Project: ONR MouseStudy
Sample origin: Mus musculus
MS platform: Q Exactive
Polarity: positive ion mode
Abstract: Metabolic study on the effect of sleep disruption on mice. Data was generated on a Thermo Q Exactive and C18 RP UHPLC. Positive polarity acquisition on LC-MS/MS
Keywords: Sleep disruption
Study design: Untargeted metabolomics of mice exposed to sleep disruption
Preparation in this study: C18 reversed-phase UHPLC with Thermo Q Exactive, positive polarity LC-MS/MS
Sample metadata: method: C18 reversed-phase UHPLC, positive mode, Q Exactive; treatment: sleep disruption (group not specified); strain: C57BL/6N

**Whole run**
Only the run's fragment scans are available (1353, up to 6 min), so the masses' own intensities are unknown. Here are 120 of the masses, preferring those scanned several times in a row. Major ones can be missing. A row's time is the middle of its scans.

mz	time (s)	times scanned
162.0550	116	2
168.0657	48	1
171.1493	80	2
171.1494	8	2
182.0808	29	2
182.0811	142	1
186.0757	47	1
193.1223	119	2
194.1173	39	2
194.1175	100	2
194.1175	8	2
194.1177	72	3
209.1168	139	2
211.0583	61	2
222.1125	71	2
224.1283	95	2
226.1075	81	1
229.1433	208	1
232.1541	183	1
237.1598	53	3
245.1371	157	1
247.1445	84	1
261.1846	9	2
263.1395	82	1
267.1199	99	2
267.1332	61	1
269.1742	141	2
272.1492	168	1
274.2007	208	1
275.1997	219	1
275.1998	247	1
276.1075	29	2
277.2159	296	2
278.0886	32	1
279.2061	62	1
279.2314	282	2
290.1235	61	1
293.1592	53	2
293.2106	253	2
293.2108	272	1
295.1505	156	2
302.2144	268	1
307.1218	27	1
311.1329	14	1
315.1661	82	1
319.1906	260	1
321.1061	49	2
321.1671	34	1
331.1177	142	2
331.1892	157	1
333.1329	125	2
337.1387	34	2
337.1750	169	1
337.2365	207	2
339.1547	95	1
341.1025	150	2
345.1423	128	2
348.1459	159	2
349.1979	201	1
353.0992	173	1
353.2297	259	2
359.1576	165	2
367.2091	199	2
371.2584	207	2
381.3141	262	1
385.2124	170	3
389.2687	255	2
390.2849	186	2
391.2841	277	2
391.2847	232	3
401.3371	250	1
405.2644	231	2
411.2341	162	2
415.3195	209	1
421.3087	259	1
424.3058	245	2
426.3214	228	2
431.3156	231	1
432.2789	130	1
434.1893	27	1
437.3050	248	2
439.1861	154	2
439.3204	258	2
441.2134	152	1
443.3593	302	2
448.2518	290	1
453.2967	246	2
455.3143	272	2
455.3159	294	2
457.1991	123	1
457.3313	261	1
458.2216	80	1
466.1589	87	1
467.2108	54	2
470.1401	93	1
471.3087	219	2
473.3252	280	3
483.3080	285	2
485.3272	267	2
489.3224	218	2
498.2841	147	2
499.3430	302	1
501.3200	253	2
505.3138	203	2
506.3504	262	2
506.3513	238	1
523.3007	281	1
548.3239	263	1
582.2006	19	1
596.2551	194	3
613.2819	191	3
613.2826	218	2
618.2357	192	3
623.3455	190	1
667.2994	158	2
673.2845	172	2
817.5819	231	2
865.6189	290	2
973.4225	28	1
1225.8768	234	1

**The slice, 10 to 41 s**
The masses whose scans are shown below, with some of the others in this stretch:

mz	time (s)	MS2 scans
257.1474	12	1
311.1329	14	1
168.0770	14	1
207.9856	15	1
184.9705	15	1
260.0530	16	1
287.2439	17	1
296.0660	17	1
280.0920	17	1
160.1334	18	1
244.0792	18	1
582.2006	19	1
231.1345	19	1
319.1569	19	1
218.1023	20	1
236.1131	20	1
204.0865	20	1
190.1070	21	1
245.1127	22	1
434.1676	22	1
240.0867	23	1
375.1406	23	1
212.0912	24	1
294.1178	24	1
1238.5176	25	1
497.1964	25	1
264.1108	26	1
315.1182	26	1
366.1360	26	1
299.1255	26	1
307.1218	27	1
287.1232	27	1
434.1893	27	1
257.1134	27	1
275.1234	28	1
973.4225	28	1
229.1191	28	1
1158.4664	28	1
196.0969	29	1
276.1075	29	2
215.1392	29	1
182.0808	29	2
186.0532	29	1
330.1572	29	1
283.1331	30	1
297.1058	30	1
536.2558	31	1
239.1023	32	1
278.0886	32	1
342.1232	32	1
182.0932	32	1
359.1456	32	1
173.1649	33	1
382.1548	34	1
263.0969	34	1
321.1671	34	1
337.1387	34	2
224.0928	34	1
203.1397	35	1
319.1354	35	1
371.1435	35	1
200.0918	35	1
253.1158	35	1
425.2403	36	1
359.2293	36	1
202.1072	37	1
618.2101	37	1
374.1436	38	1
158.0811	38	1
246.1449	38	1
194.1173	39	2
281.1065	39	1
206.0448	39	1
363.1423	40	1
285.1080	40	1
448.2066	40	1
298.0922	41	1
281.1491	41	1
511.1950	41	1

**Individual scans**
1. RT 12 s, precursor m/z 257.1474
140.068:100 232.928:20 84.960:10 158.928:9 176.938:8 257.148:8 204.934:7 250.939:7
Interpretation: The ion is C10H22N2NaO4+. (p = 0.96).
Annotated peaks:
- 257.148: precursor
- 140.068: C5H11NNaO2+

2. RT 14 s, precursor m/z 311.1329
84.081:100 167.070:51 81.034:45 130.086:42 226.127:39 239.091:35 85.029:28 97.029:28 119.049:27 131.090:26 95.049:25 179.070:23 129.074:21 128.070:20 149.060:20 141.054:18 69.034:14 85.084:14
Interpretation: Small ions: 85.029 C4H5O2+, 84.081 C5H10N+, 69.034 C4H5O+.

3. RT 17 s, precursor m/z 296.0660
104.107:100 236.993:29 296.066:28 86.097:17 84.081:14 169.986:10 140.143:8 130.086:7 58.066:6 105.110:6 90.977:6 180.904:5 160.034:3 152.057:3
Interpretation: [M+K]+ of C8H20NO6P: Glycero-3-phosphocholine, C[N+](C)(C)CCOP(=O)([O-])OCC(O)CO. (p = 0.91). Likely class: Glycerophospholipids.
Structure candidates for C8H20NO6P [M+K]+, most likely first:
- Glycero-3-phosphocholine, C[N+](C)(C)CCOP(=O)([O-])OCC(O)CO, p=0.91
- not listed, p=0.09
Annotated peaks:
- 296.066: precursor
- 236.993: C5H11KO6P+ loss of C3H9N
- 130.086: C6H12NO2+
- 104.107: C5H14NO+ choline
- 86.097: C5H12N+
- 84.081: C5H10N+
- 58.066: C3H8N+ dimethyliminium

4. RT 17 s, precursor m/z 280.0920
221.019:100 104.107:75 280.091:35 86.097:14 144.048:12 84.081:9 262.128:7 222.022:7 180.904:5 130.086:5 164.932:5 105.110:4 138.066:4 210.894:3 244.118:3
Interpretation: Comes out with scan 3, and the two masses fit one molecule, C8H20NO6P, as [M+K]+ there and [M+Na]+ here. Likely Glycero-3-phosphocholine, C[N+](C)(C)CCOP(=O)([O-])OCC(O)CO (C8H20NO6P, [M+Na]+). (p = 0.80).
Structure candidates for C8H20NO6P [M+Na]+, most likely first:
- Glycero-3-phosphocholine, C[N+](C)(C)CCOP(=O)([O-])OCC(O)CO, p=0.80
- not listed, p=0.20
Annotated peaks:
- 280.091: precursor
- 221.019: C5H11NaO6P+ loss of C3H9N
- 130.086: C6H12NO2+
- 104.107: C5H14NO+ choline
- 86.097: C5H12N+
- 84.081: C5H10N+

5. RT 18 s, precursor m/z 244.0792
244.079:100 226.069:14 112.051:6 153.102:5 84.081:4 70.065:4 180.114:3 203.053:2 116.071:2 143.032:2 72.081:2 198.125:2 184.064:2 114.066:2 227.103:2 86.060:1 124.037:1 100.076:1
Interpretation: C8H15NNaO6+; most likely C8H15NO6 as [M+Na]+. No structure assigned. (p = 0.92). Likely class: Organooxygen compounds.
Structure candidates for C8H15NO6 [M+Na]+, most likely first:
- N-acetylglucosamine, CC(=O)NC1C(O)OC(CO)C(O)C1O, p=0.45
- N-Acetyl-D-Mannosamine, CC(=O)NC(C=O)C(O)C(O)C(O)CO, p=0.07
- CN(C=O)C1C(O)OC(CO)C(O)C1O, p=0.07
- not listed, p=0.41
Annotated peaks:
- 244.079: precursor
- 226.069: C8H13NNaO5+ loss of H2O
- 203.053: C6H12NaO6+ loss of C2H3N
- 143.032: C4H8NaO4+
- 124.037: C4H7NNaO2+
- 116.071: C5H10NO2+
- 100.076: C5H10NO+
- 86.060: C4H8NO+
- 84.081: C5H10N+
- 72.081: C4H10N+
- 70.065: C4H8N+

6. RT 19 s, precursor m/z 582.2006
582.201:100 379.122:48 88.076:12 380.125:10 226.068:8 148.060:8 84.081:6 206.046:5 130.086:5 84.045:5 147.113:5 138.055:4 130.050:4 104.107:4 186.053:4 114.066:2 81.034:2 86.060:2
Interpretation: C21H37NNaO16+; most likely C21H37NO16 as [M+Na]+. No structure assigned. (p = 0.77). Likely class: Organooxygen compounds.
Structure candidates for C21H37NO16 [M+Na]+, most likely first:
- COC1OC(CO)C(O)C(OC2OC(CO)C(O)C(O)C2OC2OC(CO)C(O)C(O)C2NC(C)=O)C1O, p=0.15
- COC1C(COC2OC(CO)C(O)C(O)C2OC2OC(CO)C(O)C(O)C2NC(C)=O)OC(O)C(O)C1O, p=0.08
- COC1C(O)C(OC2C(CO)OC(O)C(O)C2O)OC(CO)C1OC1OC(CO)C(O)C(O)C1NC(C)=O, p=0.06
- COC1C(O)C(CO)OC(OCC2OC(O)C(O)C(O)C2O)C1OC1OC(CO)C(O)C(O)C1NC(C)=O, p=0.06
- not listed, p=0.65
Annotated peaks:
- 582.201: precursor
- 379.122: C13H24NaO11+
- 226.068: C8H13NNaO5+
- 206.046: C10H8NO4+
- 148.060: C5H10NO4+
- 138.055: C7H8NO2+
- 130.086: C6H12NO2+
- 130.050: C5H8NO3+
- 104.107: C5H14NO+
- 88.076: C4H10NO+
- 86.060: C4H8NO+
- 84.081: C5H10N+
- 84.045: C4H6NO+
- 81.034: C5H5O+

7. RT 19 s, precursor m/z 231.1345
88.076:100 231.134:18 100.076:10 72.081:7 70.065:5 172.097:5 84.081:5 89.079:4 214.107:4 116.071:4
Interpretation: C10H19N2O4+; most likely C10H18N2O4 as [M+H]+. No structure assigned. (p = 0.96).
Annotated peaks:
- 231.134: precursor
- 214.107: C10H16NO4+ loss of NH3
- 172.097: C8H14NO3+ loss of C2H5NO
- 116.071: C5H10NO2+
- 100.076: C5H10NO+
- 88.076: C4H10NO+
- 84.081: C5H10N+
- 72.081: C4H10N+
- 70.065: C4H8N+

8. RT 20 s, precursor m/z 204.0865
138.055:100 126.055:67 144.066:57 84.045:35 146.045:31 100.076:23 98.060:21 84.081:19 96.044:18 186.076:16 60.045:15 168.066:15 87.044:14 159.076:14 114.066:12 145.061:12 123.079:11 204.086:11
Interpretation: The ion is C8H14NO5+. May be an in-source fragment. (p = 1.00).
Annotated peaks:
- 204.086: precursor
- 186.076: C8H12NO4+ loss of H2O
- 168.066: C8H10NO3+ loss of 2 H2O
- 146.045: C5H8NO4+ loss of C3H6O
- 144.066: C6H10NO3+ loss of C2H4O2
- 138.055: C7H8NO2+
- 126.055: C6H8NO2+ loss of C2H6O3
- 100.076: C5H10NO+
- 98.060: C5H8NO+
- 96.044: C5H6NO+
- 87.044: C4H7O2+
- 84.081: C5H10N+
- 84.045: C4H6NO+
- 60.045: C2H6NO+

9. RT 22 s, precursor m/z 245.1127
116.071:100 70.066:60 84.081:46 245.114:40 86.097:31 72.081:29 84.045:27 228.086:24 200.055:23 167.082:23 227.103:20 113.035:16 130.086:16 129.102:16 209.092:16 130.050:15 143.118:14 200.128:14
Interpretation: C10H17N2O5+; most likely C10H16N2O5 as [M+H]+. No structure assigned. (p = 0.99).
Structure candidates for C10H16N2O5 [M+H]+, most likely first:
- Glu-Pro, NC(CCC(=O)O)C(=O)N1CCCC1C(=O)O, p=0.09
- gamma-Glutamylproline, NC(CCC(=O)N1CCCC1C(=O)O)C(=O)O, p=0.06
- not listed, p=0.85
Annotated peaks:
- 245.114: precursor
- 228.086: C10H14NO5+ loss of NH3
- 227.103: C10H15N2O4+ loss of H2O
- 209.092: C10H13N2O3+ loss of 2 H2O
- 200.055: C8H10NO5+ loss of C2H7N
- 167.082: C8H11N2O2+ loss of C2H6O3
- 143.118: C7H15N2O+
- 130.086: C6H12NO2+
- 130.050: C5H8NO3+
- 129.102: C6H13N2O+
- 116.071: C5H10NO2+
- 113.035: C4H5N2O2+
- 86.097: C5H12N+
- 84.081: C5H10N+
- 84.045: C4H6NO+
- 72.081: C4H10N+
- 70.066: C4H8N+

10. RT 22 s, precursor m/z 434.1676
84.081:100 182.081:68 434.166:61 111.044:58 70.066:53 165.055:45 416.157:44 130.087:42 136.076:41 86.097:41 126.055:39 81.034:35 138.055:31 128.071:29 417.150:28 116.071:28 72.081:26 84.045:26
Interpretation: Candidate ion formulas, none certain: C18H28NO11+ 0.56. If C18H28NO11+: assigned ions: 416.157 C18H26NO10+, 182.081 C9H12NO3+, 165.055 C9H9O3+, 138.055 C7H8NO2+, 136.076 C8H10NO+, 130.087 C6H12NO2+, 128.071 C6H10NO2+, 126.055 C6H8NO2+, 116.071 C5H10NO2+, 111.044 C6H7O2+, 86.097 C5H12N+, 84.081 C5H10N+, 84.045 C4H6NO+, 81.034 C5H5O+, 72.081 C4H10N+, 70.066 C4H8N+. Losses from the precursor: H2O to 416.157.

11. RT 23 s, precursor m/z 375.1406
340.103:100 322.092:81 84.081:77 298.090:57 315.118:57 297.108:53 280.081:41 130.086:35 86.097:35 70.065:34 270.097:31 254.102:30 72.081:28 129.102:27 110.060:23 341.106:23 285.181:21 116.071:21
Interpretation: Candidate ion formulas, none certain: C15H23N2O9+ 0.44. Losses from the precursor: H2O + NH3 to 340.103, C2H4O2 to 315.118. Small ions: 116.071 C5H10NO2+, 86.097 C5H12N+, 84.081 C5H10N+, 72.081 C4H10N+, 70.065 C4H8N+.

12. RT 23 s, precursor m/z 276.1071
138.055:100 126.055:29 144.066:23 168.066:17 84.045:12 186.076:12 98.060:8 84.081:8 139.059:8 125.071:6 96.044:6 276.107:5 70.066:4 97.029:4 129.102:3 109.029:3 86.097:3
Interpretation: The ion is C11H18NO7+. (p = 1.00).
Annotated peaks:
- 276.107: precursor
- 186.076: C8H12NO4+ loss of C3H6O3
- 168.066: C8H10NO3+
- 144.066: C6H10NO3+
- 138.055: C7H8NO2+
- 126.055: C6H8NO2+
- 98.060: C5H8NO+
- 96.044: C5H6NO+
- 84.081: C5H10N+
- 84.045: C4H6NO+
- 70.066: C4H8N+

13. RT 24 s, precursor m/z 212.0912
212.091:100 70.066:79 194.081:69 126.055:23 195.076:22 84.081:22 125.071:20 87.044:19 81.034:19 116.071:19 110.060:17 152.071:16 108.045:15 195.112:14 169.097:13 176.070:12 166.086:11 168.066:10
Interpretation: The ion is C10H14NO4+. (p = 1.00).
Annotated peaks:
- 212.091: precursor
- 194.081: C10H12NO3+ loss of H2O
- 176.070: C10H10NO2+ loss of 2 H2O
- 168.066: C8H10NO3+ loss of C2H4O
- 166.086: C9H12NO2+ loss of CH2O2
- 152.071: C8H10NO2+ loss of C2H4O2
- 126.055: C6H8NO2+ loss of C4H6O2
- 116.071: C5H10NO2+ loss of C5H4O2
- 110.060: C6H8NO+
- 108.045: C6H6NO+
- 87.044: C4H7O2+
- 84.081: C5H10N+
- 81.034: C5H5O+
- 70.066: C4H8N+

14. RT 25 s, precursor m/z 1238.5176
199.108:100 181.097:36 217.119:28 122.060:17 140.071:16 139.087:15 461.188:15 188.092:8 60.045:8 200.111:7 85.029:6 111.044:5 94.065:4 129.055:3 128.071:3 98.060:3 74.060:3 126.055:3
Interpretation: Small ions: 85.029 C4H5O2+, 60.045 C2H6NO+.

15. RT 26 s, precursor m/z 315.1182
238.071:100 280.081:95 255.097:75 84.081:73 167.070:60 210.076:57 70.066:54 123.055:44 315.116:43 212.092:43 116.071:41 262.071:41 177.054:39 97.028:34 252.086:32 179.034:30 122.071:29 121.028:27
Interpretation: Formula only (level 4): ion C13H19N2O7+; adduct uncertain.
Annotated peaks:
- 315.116: precursor
- 280.081: C13H14NO6+ loss of H2O + NH3
- 262.071: C13H12NO5+ loss of 2 H2O + NH3
- 255.097: C11H15N2O5+ loss of C2H4O2
- 252.086: C12H14NO5+ loss of CH5NO2
- 238.071: C11H12NO5+ loss of C2H7NO2
- 212.092: C10H14NO4+
- 210.076: C10H12NO4+
- 179.034: C9H7O4+
- 177.054: C10H9O3+
- 167.070: C9H11O3+
- 123.055: C6H7N2O+
- 121.028: C7H5O2+
- 116.071: C5H10NO2+
- 97.028: C5H5O2+
- 84.081: C5H10N+
- 70.066: C4H8N+

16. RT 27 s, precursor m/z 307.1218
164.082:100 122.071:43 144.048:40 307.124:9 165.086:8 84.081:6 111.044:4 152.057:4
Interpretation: C14H19N4O2S+; most likely C14H19N4O2S as [M]+. No structure assigned. (p = 0.96). Likely class: Diazines.
Structure candidates for C14H19N4O2S [M]+, most likely first:
- CC(=O)Nc1nc(C)ncc1C[n+]1csc(CCO)c1C (in silico), p=0.20
- CC(=O)OCCc1sc[n+](Cc2cnc(C)nc2N)c1C, p=0.09
- CC(=O)Nc1ccc(C[n+]2csc(CCO)c2C)c(N)n1, p=0.03
- not listed, p=0.68
Annotated peaks:
- 307.124: precursor
- 164.082: C8H10N3O+
- 144.048: C6H10NOS+
- 122.071: C6H8N3+
- 111.044: C6H7O2+
- 84.081: C5H10N+

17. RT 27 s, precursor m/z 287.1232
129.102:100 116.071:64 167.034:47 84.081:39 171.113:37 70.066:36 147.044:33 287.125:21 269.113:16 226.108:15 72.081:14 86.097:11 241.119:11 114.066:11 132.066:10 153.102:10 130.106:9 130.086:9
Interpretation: C12H19N2O6+; most likely C12H18N2O6 as [M+H]+. No structure assigned. (p = 0.78).
Annotated peaks:
- 287.125: precursor
- 269.113: C12H17N2O5+ loss of H2O
- 241.119: C11H17N2O4+ loss of CH2O2
- 226.108: C11H16NO4+ loss of CH3NO2
- 171.113: C8H15N2O2+
- 167.034: C8H7O4+
- 153.102: C8H13N2O+
- 147.044: C9H7O2+
- 132.066: C5H10NO3+
- 130.086: C6H12NO2+
- 129.102: C6H13N2O+
- 116.071: C5H10NO2+
- 86.097: C5H12N+
- 84.081: C5H10N+
- 72.081: C4H10N+
- 70.066: C4H8N+

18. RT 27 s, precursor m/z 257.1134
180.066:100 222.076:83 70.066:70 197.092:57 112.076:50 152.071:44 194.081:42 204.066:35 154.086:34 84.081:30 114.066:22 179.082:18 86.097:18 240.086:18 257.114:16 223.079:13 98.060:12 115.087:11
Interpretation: Best ion formula, uncertain: C11H17N2O5+. (p = 0.67).
Structure candidates for C11H16N2O5 [M+H]+, most likely first:
- NC(=O)CCC(NCc1ccc(CO)o1)C(=O)O, p=0.10
- not listed, p=0.90
Annotated peaks:
- 257.114: precursor
- 240.086: C11H14NO5+ loss of NH3
- 222.076: C11H12NO4+ loss of H2O + NH3
- 204.066: C11H10NO3+ loss of 2 H2O + NH3
- 197.092: C9H13N2O3+ loss of C2H4O2
- 194.081: C10H12NO3+ loss of CH5NO2
- 180.066: C9H10NO3+ loss of C2H7NO2
- 179.082: C9H11N2O2+ loss of C2H6O3
- 154.086: C8H12NO2+
- 152.071: C8H10NO2+
- 115.087: C5H11N2O+
- 112.076: C6H10NO+
- 98.060: C5H8NO+
- 86.097: C5H12N+
- 84.081: C5H10N+
- 70.066: C4H8N+

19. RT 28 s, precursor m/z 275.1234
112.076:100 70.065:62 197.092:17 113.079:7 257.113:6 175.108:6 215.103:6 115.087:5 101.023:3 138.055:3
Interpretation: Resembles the [M+H]+ spectrum of 2,5-Bis(acetylamino)pentanoic acid (CC(=O)NCCCC(NC(C)=O)C(=O)O, m/z 217.1183); the precursor differs by +C2H2O2. (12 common, 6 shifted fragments) Likely C11H18N2O6, observed as [M+H]+. The scaffold is a hypothesis.
Annotated peaks:
- 257.113: C11H17N2O5+ loss of H2O
- 215.103: C9H15N2O4+ loss of C2H4O2
- 197.092: C9H13N2O3+ loss of C2H6O3
- 175.108: C7H15N2O3+
- 115.087: C5H11N2O+
- 112.076: C6H10NO+
- 70.065: C4H8N+

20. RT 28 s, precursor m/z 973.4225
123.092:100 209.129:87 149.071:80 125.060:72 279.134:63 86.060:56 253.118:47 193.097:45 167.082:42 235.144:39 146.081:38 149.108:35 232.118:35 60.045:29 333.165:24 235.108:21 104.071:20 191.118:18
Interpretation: Small ions: 149.108 C9H13N2+, 146.081 C6H12NO3+, 123.092 C7H11N2+, 104.071 C4H10NO2+, 86.060 C4H8NO+, 60.045 C2H6NO+.

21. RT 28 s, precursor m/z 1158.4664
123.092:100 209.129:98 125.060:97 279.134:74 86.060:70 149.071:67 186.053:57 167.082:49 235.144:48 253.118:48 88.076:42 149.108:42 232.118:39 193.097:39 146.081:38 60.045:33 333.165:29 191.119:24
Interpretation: Best ion formula, uncertain: C60H68N7O17+. (p = 0.67).
Annotated peaks:
- 235.144: C13H19N2O2+
- 232.118: C10H18NO5+
- 209.129: C11H17N2O2+
- 193.097: C10H13N2O2+
- 191.119: C11H15N2O+
- 186.053: C7H4N7+
- 167.082: C8H11N2O2+
- 149.108: C9H13N2+
- 149.071: C8H9N2O+
- 146.081: C6H12NO3+
- 125.060: C7H9O2+
- 123.092: C7H11N2+
- 88.076: C4H10NO+
- 86.060: C4H8NO+
- 60.045: C2H6NO+

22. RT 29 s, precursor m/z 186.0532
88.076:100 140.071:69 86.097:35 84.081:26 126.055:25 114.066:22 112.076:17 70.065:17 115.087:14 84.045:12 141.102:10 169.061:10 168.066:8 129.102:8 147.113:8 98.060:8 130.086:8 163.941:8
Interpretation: Losses from the precursor: H3PO4 to 88.076. Small ions: 88.076 C4H10NO+, 84.045 C4H6NO+.

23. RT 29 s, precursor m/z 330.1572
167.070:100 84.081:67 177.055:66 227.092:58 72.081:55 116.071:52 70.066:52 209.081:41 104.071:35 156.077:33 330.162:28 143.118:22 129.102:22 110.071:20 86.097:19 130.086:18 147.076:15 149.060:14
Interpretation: Small ions: 147.076 C5H11N2O3+, 116.071 C5H10NO2+, 104.071 C4H10NO2+, 86.097 C5H12N+, 84.081 C5H10N+, 72.081 C4H10N+, 70.066 C4H8N+.

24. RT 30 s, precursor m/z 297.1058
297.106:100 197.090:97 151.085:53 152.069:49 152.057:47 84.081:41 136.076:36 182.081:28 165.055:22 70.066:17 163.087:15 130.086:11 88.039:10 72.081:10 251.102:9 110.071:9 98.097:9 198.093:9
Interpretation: Appears at about the same time as scan 19, and the two masses fit one molecule, C11H18N2O6, as [M+H]+ there and [M+Na]+ here. So this ion is probably C11H18N2NaO6+.
Structure candidates for C11H18N2O6 [M+Na]+, most likely first:
- CC(=O)NCCCC(NC(=O)CCC(=O)O)C(=O)O (in silico), p=0.12
- not listed, p=0.88
Annotated peaks:
- 297.106: precursor
- 197.090: C7H14N2NaO3+
- 182.081: C9H12NO3+
- 165.055: C9H9O3+
- 163.087: C9H11N2O+
- 152.069: C6H11NNaO2+
- 151.085: C6H12N2NaO+
- 136.076: C8H10NO+
- 130.086: C6H12NO2+
- 98.097: C6H12N+
- 88.039: C3H6NO2+
- 84.081: C5H10N+
- 72.081: C4H10N+
- 70.066: C4H8N+

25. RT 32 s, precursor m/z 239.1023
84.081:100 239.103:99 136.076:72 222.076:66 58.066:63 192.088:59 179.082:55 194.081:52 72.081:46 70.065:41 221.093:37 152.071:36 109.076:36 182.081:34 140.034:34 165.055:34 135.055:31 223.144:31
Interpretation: The ion is C11H15N2O4+. (p = 1.00).
Annotated peaks:
- 239.103: precursor
- 222.076: C11H12NO4+ loss of NH3
- 221.093: C11H13N2O3+ loss of H2O
- 194.081: C10H12NO3+ loss of CH3NO
- 182.081: C9H12NO3+ loss of C2H3NO
- 179.082: C9H11N2O2+ loss of C2H4O2
- 165.055: C9H9O3+ loss of C2H6N2O
- 152.071: C8H10NO2+ loss of C3H5NO2
- 140.034: C6H6NO3+ loss of C5H9NO
- 136.076: C8H10NO+
- 135.055: C7H7N2O+
- 109.076: C6H9N2+
- 84.081: C5H10N+
- 72.081: C4H10N+
- 70.065: C4H8N+
- 58.066: C3H8N+

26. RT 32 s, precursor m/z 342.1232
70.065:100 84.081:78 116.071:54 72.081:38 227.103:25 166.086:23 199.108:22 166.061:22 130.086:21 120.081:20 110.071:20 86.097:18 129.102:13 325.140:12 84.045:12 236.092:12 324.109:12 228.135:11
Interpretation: Small ions: 120.081 C8H10N+, 116.071 C5H10NO2+, 86.097 C5H12N+, 84.081 C5H10N+, 84.045 C4H6NO+, 72.081 C4H10N+, 70.065 C4H8N+.

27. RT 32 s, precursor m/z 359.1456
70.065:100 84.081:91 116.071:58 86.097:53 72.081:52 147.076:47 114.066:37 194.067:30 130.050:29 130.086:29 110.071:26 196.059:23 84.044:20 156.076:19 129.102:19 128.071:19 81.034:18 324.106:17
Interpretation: Best ion formula, uncertain: C15H23N2O8+. This ion alone may not settle the call. (p = 0.65).
Annotated peaks:
- 324.106: C15H18NO7+ loss of H2O + NH3
- 196.059: C9H10NO4+
- 194.067: C9H10N2O3+•
- 147.076: C5H11N2O3+
- 130.086: C6H12NO2+
- 130.050: C5H8NO3+
- 129.102: C6H13N2O+
- 128.071: C6H10NO2+
- 116.071: C5H10NO2+
- 86.097: C5H12N+
- 84.081: C5H10N+
- 84.044: C4H6NO+
- 81.034: C5H5O+
- 72.081: C4H10N+
- 70.065: C4H8N+

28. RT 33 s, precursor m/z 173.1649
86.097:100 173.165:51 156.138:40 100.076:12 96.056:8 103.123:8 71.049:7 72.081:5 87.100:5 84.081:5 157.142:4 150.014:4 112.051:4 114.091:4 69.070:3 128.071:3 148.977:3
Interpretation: C9H21N2O+; most likely C9H20N2O as [M+H]+. No structure assigned. (p = 0.96).
Annotated peaks:
- 173.165: precursor
- 156.138: C9H18NO+ loss of NH3
- 103.123: C5H15N2+ loss of C4H6O
- 100.076: C5H10NO+ loss of C4H11N
- 86.097: C5H12N+ loss of C4H9NO
- 84.081: C5H10N+ loss of C4H11NO
- 72.081: C4H10N+
- 71.049: C4H7O+

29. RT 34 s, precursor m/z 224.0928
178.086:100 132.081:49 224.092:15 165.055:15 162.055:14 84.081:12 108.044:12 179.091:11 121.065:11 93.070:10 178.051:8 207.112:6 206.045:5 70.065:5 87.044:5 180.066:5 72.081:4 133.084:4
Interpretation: C11H14NO4+; most likely C11H13NO4 as [M+H]+. No structure assigned. (p = 0.97). Likely class: Carboxylic acids and derivatives.
Annotated peaks:
- 224.092: precursor
- 180.066: C9H10NO3+ loss of C2H4O
- 178.086: C10H12NO2+ loss of CH2O2
- 165.055: C9H9O3+ loss of C2H5NO
- 162.055: C9H8NO2+ loss of C2H6O2
- 132.081: C9H10N+ loss of C2H4O4
- 121.065: C8H9O+
- 108.044: C6H6NO+
- 93.070: C7H9+
- 87.044: C4H7O2+
- 84.081: C5H10N+
- 72.081: C4H10N+
- 70.065: C4H8N+

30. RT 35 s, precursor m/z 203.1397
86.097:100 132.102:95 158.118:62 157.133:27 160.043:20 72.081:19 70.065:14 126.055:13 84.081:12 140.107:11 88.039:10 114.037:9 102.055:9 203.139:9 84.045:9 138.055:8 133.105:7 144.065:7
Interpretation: C9H19N2O3+; most likely C9H18N2O3 as [M+H]+. No structure assigned. (p = 0.95).
Structure candidates for C9H18N2O3 [M+H]+, most likely first:
- Ala-Leu, CC(C)CC(NC(=O)C(C)N)C(=O)O, p=0.07
- 2-(3-aminopropanoylamino)-3-methylpentanoic acid, CCC(C)C(NC(=O)CCN)C(=O)O, p=0.05
- Ala-Ile, CCC(C)C(NC(=O)C(C)N)C(=O)O, p=0.04
- not listed, p=0.84
Annotated peaks:
- 203.139: precursor
- 158.118: C8H16NO2+ loss of CH3NO
- 157.133: C8H17N2O+ loss of CH2O2
- 144.065: C6H10NO3+ loss of C3H9N
- 140.107: C8H14NO+ loss of CH5NO2
- 132.102: C6H14NO2+ loss of C3H5NO
- 126.055: C6H8NO2+
- 102.055: C4H8NO2+
- 88.039: C3H6NO2+
- 86.097: C5H12N+
- 84.081: C5H10N+
- 84.045: C4H6NO+
- 72.081: C4H10N+
- 70.065: C4H8N+

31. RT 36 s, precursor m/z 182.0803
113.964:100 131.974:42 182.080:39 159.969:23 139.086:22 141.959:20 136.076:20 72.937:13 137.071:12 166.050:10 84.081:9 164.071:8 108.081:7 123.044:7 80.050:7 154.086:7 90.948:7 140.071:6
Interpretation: Best ion formula, uncertain: C9H12NO3+. A better scan would help confirm this. Some main peaks are unassigned, so the spectrum may be mixed.

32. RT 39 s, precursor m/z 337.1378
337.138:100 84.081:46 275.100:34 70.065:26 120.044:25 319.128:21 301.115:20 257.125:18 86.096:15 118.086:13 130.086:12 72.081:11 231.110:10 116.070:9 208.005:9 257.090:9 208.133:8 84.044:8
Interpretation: Best ion formula, uncertain: C16H21N2O6+. A better scan would help confirm this. (p = 0.60).
Annotated peaks:
- 337.138: precursor
- 319.128: C16H19N2O5+ loss of H2O
- 257.125: C12H19NO5+•
- 257.090: C11H15NO6+•
- 208.133: C12H18NO2+
- 130.086: C6H12NO2+
- 120.044: C7H6NO+
- 118.086: C5H12NO2+
- 116.070: C5H10NO2+
- 86.096: C5H12N+
- 84.081: C5H10N+
- 84.044: C4H6NO+
- 72.081: C4H10N+
- 70.065: C4H8N+

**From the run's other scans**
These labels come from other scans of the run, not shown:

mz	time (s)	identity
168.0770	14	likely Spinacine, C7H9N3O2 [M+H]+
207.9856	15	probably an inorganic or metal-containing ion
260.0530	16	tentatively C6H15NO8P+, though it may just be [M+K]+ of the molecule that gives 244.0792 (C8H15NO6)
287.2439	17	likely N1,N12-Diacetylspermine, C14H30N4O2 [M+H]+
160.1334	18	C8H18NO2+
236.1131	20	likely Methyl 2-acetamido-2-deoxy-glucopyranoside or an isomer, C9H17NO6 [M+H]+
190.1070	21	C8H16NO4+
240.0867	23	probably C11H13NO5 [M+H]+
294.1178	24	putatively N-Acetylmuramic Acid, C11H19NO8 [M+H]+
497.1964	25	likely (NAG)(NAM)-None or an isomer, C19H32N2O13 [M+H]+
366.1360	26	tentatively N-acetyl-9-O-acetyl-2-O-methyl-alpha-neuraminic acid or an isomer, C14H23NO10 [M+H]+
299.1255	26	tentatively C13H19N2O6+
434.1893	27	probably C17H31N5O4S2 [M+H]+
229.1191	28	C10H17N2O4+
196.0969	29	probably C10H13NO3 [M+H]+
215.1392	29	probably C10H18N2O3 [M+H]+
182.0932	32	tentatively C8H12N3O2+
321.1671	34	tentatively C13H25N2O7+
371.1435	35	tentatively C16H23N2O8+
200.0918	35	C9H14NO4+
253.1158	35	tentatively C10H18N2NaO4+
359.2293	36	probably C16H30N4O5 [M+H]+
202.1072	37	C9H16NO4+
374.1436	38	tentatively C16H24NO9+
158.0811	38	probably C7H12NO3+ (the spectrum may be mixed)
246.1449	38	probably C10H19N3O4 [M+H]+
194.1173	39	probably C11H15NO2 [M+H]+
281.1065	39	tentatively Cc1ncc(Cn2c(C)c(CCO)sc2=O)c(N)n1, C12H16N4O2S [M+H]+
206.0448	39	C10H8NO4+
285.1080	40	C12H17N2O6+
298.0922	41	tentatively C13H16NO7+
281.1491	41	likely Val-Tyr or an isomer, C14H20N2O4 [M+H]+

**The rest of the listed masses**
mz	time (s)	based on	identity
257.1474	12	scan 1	C10H22N2NaO4+
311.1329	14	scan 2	unassigned
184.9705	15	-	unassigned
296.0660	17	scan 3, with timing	probably [M+K]+ of the molecule that gives 280.0920 (likely Glycero-3-phosphocholine)
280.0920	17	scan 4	likely Glycero-3-phosphocholine, C8H20NO6P [M+Na]+
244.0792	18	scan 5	probably C8H15NO6 [M+Na]+
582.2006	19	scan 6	probably C21H37NO16 [M+Na]+
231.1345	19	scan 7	probably C10H18N2O4 [M+H]+
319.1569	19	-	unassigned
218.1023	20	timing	probably [M+H-H2O]+ of the molecule that gives 236.1131 (likely Methyl 2-acetamido-2-deoxy-glucopyranoside or an isomer)
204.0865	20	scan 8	C8H14NO5+
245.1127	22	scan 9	probably C10H16N2O5 [M+H]+
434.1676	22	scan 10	unassigned
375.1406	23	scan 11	unassigned
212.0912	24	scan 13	C10H14NO4+
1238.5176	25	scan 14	unassigned
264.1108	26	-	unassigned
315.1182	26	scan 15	C13H19N2O7+
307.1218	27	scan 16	probably C14H19N4O2S [M]+
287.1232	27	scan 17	probably C12H18N2O6 [M+H]+
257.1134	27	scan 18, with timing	probably [M+NH4]+ of the molecule that gives 240.0867 (C11H13NO5)
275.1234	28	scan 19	probably C11H18N2O6 [M+H]+
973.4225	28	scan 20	unassigned
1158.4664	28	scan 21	tentatively C60H68N7O17+
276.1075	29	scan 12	C11H18NO7+
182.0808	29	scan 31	tentatively C9H12NO3+ (the spectrum may be mixed)
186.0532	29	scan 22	unassigned
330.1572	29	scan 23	unassigned
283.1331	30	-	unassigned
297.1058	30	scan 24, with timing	probably [M+Na]+ of the molecule that gives 275.1234 (C11H18N2O6)
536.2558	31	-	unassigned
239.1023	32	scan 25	C11H15N2O4+
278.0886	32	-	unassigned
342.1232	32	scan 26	unassigned
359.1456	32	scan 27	tentatively C15H23N2O8+
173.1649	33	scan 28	probably C9H20N2O [M+H]+
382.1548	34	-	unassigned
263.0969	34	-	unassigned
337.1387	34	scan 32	tentatively C16H21N2O6+
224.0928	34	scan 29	probably C11H13NO4 [M+H]+
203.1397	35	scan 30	probably C9H18N2O3 [M+H]+
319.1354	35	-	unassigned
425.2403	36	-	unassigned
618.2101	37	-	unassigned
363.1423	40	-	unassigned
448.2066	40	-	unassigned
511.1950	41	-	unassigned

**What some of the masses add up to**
- At 17 s, 2 masses probably come from one molecule, likely Glycero-3-phosphocholine (C8H20NO6P): 280.0920 [M+Na]+ and 296.0660 [M+K]+.
- At 20 s, 2 masses probably come from one molecule, likely Methyl 2-acetamido-2-deoxy-glucopyranoside or an isomer (C9H17NO6): 236.1131 [M+H]+ and 218.1023 [M+H-H2O]+.
- At 23 s, 2 masses probably come from one molecule, C11H13NO5: 240.0867 [M+H]+ and 257.1134 [M+NH4]+.
- At 28 s, 2 masses probably come from one molecule, C11H18N2O6: 275.1234 [M+H]+ and 297.1058 [M+Na]+.